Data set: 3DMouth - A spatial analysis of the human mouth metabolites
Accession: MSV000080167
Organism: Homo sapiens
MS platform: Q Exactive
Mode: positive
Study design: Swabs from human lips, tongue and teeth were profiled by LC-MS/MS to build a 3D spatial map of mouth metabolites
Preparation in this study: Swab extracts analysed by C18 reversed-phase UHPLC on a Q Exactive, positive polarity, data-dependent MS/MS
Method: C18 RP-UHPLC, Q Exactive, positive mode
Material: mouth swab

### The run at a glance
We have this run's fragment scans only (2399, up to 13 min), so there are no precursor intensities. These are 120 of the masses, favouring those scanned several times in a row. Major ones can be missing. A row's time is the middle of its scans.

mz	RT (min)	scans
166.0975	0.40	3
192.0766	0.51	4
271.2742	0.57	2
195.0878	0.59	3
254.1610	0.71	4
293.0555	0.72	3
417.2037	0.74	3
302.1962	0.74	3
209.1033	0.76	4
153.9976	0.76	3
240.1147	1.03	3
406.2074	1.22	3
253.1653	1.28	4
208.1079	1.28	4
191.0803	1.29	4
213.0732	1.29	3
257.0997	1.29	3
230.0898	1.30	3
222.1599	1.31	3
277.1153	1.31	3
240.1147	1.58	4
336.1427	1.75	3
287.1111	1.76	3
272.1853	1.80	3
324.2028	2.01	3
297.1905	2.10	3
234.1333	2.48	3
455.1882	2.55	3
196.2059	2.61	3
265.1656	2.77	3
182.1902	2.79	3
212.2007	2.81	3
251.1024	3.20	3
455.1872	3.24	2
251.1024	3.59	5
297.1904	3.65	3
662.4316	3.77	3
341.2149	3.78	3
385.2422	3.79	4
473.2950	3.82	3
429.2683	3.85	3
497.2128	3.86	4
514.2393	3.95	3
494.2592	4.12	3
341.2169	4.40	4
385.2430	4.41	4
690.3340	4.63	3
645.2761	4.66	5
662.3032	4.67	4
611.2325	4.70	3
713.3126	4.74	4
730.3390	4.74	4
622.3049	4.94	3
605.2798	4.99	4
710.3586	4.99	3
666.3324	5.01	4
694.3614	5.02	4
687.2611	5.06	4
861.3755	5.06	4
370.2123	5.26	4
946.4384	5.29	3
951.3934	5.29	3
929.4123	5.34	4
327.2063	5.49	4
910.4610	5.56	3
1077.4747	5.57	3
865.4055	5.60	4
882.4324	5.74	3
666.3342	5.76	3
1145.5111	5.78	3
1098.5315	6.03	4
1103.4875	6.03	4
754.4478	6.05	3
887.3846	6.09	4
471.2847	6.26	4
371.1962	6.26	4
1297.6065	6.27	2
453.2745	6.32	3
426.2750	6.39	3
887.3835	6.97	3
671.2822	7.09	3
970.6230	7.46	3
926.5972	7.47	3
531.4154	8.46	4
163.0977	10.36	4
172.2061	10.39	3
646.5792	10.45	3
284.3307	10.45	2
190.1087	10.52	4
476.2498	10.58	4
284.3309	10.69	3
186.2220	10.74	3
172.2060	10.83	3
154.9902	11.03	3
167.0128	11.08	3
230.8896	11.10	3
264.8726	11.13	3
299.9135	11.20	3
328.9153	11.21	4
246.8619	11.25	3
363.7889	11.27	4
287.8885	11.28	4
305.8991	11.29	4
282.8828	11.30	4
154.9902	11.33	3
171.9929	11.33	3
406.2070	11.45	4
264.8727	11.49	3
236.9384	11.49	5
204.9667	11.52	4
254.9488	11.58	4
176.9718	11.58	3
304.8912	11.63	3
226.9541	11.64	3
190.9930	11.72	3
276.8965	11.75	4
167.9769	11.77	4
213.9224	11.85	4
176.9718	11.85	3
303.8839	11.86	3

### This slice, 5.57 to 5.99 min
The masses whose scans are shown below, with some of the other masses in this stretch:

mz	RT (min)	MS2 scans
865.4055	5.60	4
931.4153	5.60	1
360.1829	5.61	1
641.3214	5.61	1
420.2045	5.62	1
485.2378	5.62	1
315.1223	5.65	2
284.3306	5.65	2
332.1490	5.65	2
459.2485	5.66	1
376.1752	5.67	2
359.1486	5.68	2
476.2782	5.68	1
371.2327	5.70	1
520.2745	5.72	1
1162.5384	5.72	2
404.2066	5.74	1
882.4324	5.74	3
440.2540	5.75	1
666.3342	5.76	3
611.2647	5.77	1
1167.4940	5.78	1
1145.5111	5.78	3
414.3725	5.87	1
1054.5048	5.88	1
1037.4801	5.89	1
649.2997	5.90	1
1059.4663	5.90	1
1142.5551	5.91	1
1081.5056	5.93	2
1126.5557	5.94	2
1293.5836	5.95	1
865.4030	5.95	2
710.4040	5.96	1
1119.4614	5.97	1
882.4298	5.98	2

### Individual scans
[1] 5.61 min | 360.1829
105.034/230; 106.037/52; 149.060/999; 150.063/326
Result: Ion formula probably C20H26NO5+.
Fragment ions: 149.060 C9H9O2+; 105.034 C7H5O+

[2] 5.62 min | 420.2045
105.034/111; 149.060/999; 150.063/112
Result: Likely 2-[2-[2-(2-benzoyloxyethoxy)ethoxy]ethoxy]ethyl benzoate, O=C(OCCOCCOCCOCCOC(=O)c1ccccc1)c1ccccc1 (C22H26O7, [M+NH4]+). Likely class: Benzene and substituted derivatives.
Fragment ions: 149.060 C9H9O2+ (*CCOC(=O)c1ccccc1); 105.034 C7H5O+ benzoyl
Candidates for C22H26O7 [M+NH4]+, with the chance of each: 2-[2-[2-(2-benzoyloxyethoxy)ethoxy]ethoxy]ethyl benzoate, O=C(OCCOCCOCCOCCOC(=O)c1ccccc1)c1ccccc1 (0.77); other (0.23)

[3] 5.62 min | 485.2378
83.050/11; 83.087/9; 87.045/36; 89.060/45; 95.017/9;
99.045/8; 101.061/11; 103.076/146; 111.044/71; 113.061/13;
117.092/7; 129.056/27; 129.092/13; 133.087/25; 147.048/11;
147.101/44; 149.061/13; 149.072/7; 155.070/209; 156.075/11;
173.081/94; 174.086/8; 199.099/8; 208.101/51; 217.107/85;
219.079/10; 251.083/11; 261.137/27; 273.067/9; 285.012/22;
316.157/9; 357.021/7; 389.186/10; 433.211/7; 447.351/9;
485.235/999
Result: Ion formula probably C24H37O10+. The call may need more than this one scan.
Fragment ions: 485.235 C24H37O10+ precursor; 217.107 C10H17O5+; 173.081 C8H13O4+; 149.061 C9H9O2+; 147.101 C7H15O3+; 129.092 C7H13O2+; 129.056 C6H9O3+; 113.061 C6H9O2+; 111.044 C6H7O2+; 103.076 C5H11O2+; 101.061 C5H9O2+; 89.060 C4H9O2+; 87.045 C4H7O2+; 83.087 C6H11+; 83.050 C5H7O+

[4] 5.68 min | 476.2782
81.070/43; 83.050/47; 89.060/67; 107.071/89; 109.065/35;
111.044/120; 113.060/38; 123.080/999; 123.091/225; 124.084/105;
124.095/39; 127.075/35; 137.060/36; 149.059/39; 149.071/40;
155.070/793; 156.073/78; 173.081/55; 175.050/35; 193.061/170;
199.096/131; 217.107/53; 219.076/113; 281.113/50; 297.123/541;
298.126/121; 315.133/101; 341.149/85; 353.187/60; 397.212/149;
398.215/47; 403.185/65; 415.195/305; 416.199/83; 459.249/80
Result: Ion formula probably C25H38N3O6+. Another ion of the same compound would help confirm this.
Fragment ions: 459.249 C25H35N2O6+ (loss of NH3); 403.185 C21H27N2O6+ (loss of C4H11N); 397.212 C23H29N2O4+; 315.133 C17H19N2O4+; 281.113 C13H17N2O5+; 219.076 C11H11N2O3+; 217.107 C10H17O5+; 199.096 C10H15O4+; 193.061 C9H9N2O3+; 173.081 C8H13O4+; 149.071 C8H9N2O+; 123.091 C7H11N2+; 123.080 C8H11O+; 111.044 C6H7O2+; 107.071 C4H11O3+; 83.050 C5H7O+; 81.070 C6H9+

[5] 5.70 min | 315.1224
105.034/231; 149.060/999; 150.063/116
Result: Likely Diethylene glycol dibenzoate, O=C(OCCOCCOC(=O)c1ccccc1)c1ccccc1 (C18H18O5, [M+H]+).
Fragment ions: 149.060 C9H9O2+ (*CCOC(=O)c1ccccc1); 105.034 C7H5O+ benzoyl
Candidates for C18H18O5 [M+H]+, with the chance of each: Diethylene glycol dibenzoate, O=C(OCCOCCOC(=O)c1ccccc1)c1ccccc1 (0.84); other (0.16)

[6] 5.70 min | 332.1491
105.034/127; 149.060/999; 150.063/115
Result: Elutes with scan 5, and the two masses fit one molecule, C18H18O5, as [M+H]+ there and [M+NH4]+ here. Likely Diethylene glycol dibenzoate, O=C(OCCOCCOC(=O)c1ccccc1)c1ccccc1 (C18H18O5, [M+NH4]+). Likely class: Benzene and substituted derivatives.
Fragment ions: 149.060 C9H9O2+ (*CCOC(=O)c1ccccc1); 105.034 C7H5O+ benzoyl
Candidates for C18H18O5 [M+NH4]+, with the chance of each: Diethylene glycol dibenzoate, O=C(OCCOCCOC(=O)c1ccccc1)c1ccccc1 (0.76); other (0.24)

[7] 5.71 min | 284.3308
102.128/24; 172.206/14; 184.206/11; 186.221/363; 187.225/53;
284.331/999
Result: Ion formula probably C19H42N+.
Fragment ions: 284.331 C19H42N+ precursor; 186.221 C12H28N+ (loss of C7H14); 102.128 C6H16N+

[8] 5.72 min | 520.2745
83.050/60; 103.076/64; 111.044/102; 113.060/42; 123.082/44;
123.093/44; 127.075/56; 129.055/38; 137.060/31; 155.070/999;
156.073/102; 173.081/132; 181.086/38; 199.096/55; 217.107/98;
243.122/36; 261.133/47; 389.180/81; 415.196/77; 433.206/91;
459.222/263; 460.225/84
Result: C24H42NO11+; most likely C24H38O11 as [M+NH4]+. No structure assigned.
Fragment ions: 459.222 C22H35O10+ (loss of C2H7NO); 433.206 C20H33O10+ (loss of C4H9NO); 415.196 C20H31O9+; 389.180 C18H29O9+; 261.133 C12H21O6+; 217.107 C10H17O5+; 199.096 C10H15O4+; 173.081 C8H13O4+; 127.075 C7H11O2+; 123.082 C8H11O+; 113.060 C6H9O2+; 111.044 C6H7O2+; 103.076 C5H11O2+; 83.050 C5H7O+

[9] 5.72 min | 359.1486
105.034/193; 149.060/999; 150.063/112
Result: Likely Triethylene glycol dibenzoate, O=C(OCCOCCOCCOC(=O)c1ccccc1)c1ccccc1 (C20H22O6, [M+H]+).
Fragment ions: 149.060 C9H9O2+ (*CCOC(=O)c1ccccc1); 105.034 C7H5O+ benzoyl
Candidates for C20H22O6 [M+H]+, with the chance of each: Triethylene glycol dibenzoate, O=C(OCCOCCOCCOC(=O)c1ccccc1)c1ccccc1 (0.89); other (0.11)

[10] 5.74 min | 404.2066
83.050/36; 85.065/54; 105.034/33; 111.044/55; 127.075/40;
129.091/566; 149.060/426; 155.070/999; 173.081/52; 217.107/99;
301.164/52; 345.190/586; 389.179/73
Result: C22H30NO6+; most likely C22H26O6 as [M+NH4]+. No structure assigned.
Fragment ions: 301.164 C15H25O6+; 217.107 C10H17O5+; 173.081 C8H13O4+; 149.060 C9H9O2+; 129.091 C7H13O2+; 127.075 C7H11O2+; 111.044 C6H7O2+; 85.065 C5H9O+
Candidates for C22H26O6 [M+NH4]+, with the chance of each: O=C(OCCOCCCCOCCOC(=O)c1ccccc1)c1ccccc1 (in silico) (0.14); other (0.86)

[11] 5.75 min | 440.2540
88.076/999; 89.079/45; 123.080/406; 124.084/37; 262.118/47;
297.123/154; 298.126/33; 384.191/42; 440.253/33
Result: Ion formula probably C25H34N3O4+.
Fragment ions: 440.253 C25H34N3O4+ precursor; 384.191 C21H26N3O4+ (loss of C4H8); 297.123 C17H17N2O3+; 262.118 C13H16N3O3+; 123.080 C8H11O+; 88.076 C4H10NO+

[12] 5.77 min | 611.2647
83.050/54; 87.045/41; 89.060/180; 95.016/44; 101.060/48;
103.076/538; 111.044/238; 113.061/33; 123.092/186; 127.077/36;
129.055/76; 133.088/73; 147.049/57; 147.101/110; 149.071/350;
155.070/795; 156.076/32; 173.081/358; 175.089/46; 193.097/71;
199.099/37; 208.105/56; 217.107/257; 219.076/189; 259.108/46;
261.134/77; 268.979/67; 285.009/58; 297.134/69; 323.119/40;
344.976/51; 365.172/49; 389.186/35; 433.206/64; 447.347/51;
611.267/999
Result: Fragments with one fitting formula: 89.060 C4H9O2+, 87.045 C4H7O2+. Often a marker: 89.060 (polyethylene glycol unit); isomers are possible. Candidate ion formulas, none certain: C25H43N2O15+, score 0.08. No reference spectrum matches.

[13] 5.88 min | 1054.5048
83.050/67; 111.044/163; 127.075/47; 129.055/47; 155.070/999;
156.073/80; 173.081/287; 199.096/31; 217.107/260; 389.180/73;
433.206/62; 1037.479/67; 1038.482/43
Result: Ion formula probably C48H80NO24+.
Fragment ions: 1038.482 C47H76NO24+ (loss of CH4); 1037.479 C48H77O24+ (loss of NH3); 433.206 C20H33O10+; 389.180 C18H29O9+; 217.107 C10H17O5+; 173.081 C8H13O4+; 129.055 C6H9O3+; 127.075 C7H11O2+; 111.044 C6H7O2+; 83.050 C5H7O+

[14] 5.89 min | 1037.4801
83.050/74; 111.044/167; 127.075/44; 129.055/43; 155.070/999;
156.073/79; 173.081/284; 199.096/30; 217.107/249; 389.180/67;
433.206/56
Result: Ion formula probably C48H77O24+.
Fragment ions: 389.180 C18H29O9+; 217.107 C10H17O5+; 173.081 C8H13O4+; 129.055 C6H9O3+; 127.075 C7H11O2+; 111.044 C6H7O2+; 83.050 C5H7O+

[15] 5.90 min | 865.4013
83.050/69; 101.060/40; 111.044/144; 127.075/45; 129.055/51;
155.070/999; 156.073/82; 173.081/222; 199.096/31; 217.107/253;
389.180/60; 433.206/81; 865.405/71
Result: Ion formula probably C40H65O20+.
Fragment ions: 865.405 C40H65O20+ precursor; 433.206 C20H33O10+; 389.180 C18H29O9+; 217.107 C10H17O5+; 173.081 C8H13O4+; 129.055 C6H9O3+; 127.075 C7H11O2+; 111.044 C6H7O2+; 83.050 C5H7O+

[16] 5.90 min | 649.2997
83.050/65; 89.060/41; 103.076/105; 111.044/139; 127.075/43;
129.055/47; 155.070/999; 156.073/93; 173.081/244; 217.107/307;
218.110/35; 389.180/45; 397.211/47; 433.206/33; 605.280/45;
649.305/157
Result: Ion formula probably C30H49O15+.
Fragment ions: 649.305 C30H49O15+ precursor; 605.280 C28H45O14+ (loss of C2H4O); 397.211 C17H33O10+; 389.180 C18H29O9+; 217.107 C10H17O5+; 173.081 C8H13O4+; 129.055 C6H9O3+; 127.075 C7H11O2+; 111.044 C6H7O2+; 103.076 C5H11O2+; 89.060 C4H9O2+; 83.050 C5H7O+
Candidates for C30H48O15 [M+H]+, with the chance of each: O=C1CCCCC(=O)OCCOCCOC(=O)CCCCC(=O)OCCOCCOC(=O)CCCCC(=O)OCCOCCO1 (in silico) (0.22); other (0.78)

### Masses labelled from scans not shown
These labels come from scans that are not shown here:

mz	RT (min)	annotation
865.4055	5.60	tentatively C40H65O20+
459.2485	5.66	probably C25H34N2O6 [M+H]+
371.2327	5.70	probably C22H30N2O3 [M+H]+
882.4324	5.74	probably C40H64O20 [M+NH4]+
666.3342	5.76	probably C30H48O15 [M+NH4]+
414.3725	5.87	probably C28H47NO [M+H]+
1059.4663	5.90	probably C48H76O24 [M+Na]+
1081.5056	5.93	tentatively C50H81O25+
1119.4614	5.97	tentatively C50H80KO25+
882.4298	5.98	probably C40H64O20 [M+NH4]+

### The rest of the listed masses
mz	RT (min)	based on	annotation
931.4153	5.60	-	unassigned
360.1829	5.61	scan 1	tentatively C20H26NO5+
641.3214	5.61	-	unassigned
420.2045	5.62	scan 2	likely 2-[2-[2-(2-benzoyloxyethoxy)ethoxy]ethoxy]ethyl benzoate, C22H26O7 [M+NH4]+, usually a lab contaminant
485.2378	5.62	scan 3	tentatively C24H37O10+
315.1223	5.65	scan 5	likely Diethylene glycol dibenzoate, C18H18O5 [M+H]+, usually a lab contaminant
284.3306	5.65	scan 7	tentatively C19H42N+
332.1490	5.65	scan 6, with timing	probably [M+NH4]+ of the molecule that gives 315.1223 (likely Diethylene glycol dibenzoate), usually a lab contaminant
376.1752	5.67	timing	probably [M+NH4]+ of the molecule that gives 359.1486 (likely Triethylene glycol dibenzoate), usually a lab contaminant
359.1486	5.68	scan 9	likely Triethylene glycol dibenzoate, C20H22O6 [M+H]+, usually a lab contaminant
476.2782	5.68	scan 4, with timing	probably [M+NH4]+ of the molecule that gives 459.2485 (C25H34N2O6)
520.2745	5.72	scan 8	probably C24H38O11 [M+NH4]+
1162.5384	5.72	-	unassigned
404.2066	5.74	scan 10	probably C22H26O6 [M+NH4]+
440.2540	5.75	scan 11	tentatively C25H34N3O4+
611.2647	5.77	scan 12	unassigned
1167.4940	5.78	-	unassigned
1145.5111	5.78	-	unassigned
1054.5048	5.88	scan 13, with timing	probably [M+NH4]+ of the molecule that gives 1059.4663 (C48H76O24)
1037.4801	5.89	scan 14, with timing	probably [M+H]+ of the molecule that gives 1059.4663 (C48H76O24)
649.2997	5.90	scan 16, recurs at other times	tentatively C30H49O15+ (perhaps background, or a peak's tail)
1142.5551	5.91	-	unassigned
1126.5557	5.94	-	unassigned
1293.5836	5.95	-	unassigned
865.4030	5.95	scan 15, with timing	probably [M+H]+ of the molecule that gives 882.4298 (C40H64O20)
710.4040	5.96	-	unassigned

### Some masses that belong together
- At 5.65 min, 2 masses probably come from one molecule, likely Diethylene glycol dibenzoate (C18H18O5), usually a lab contaminant: 315.1223 [M+H]+ and 332.1490 [M+NH4]+.
- At 5.66 min, 2 masses probably come from one molecule, C25H34N2O6: 459.2485 [M+H]+ and 476.2782 [M+NH4]+.
- At 5.68 min, 2 masses probably come from one molecule, likely Triethylene glycol dibenzoate (C20H22O6), usually a lab contaminant: 359.1486 [M+H]+ and 376.1752 [M+NH4]+.
- At 5.90 min, 3 masses probably come from one molecule, C48H76O24: 1059.4663 [M+Na]+, 1037.4801 [M+H]+ and 1054.5048 [M+NH4]+.
- At 5.98 min, 2 masses probably come from one molecule, C40H64O20: 882.4298 [M+NH4]+ and 865.4030 [M+H]+.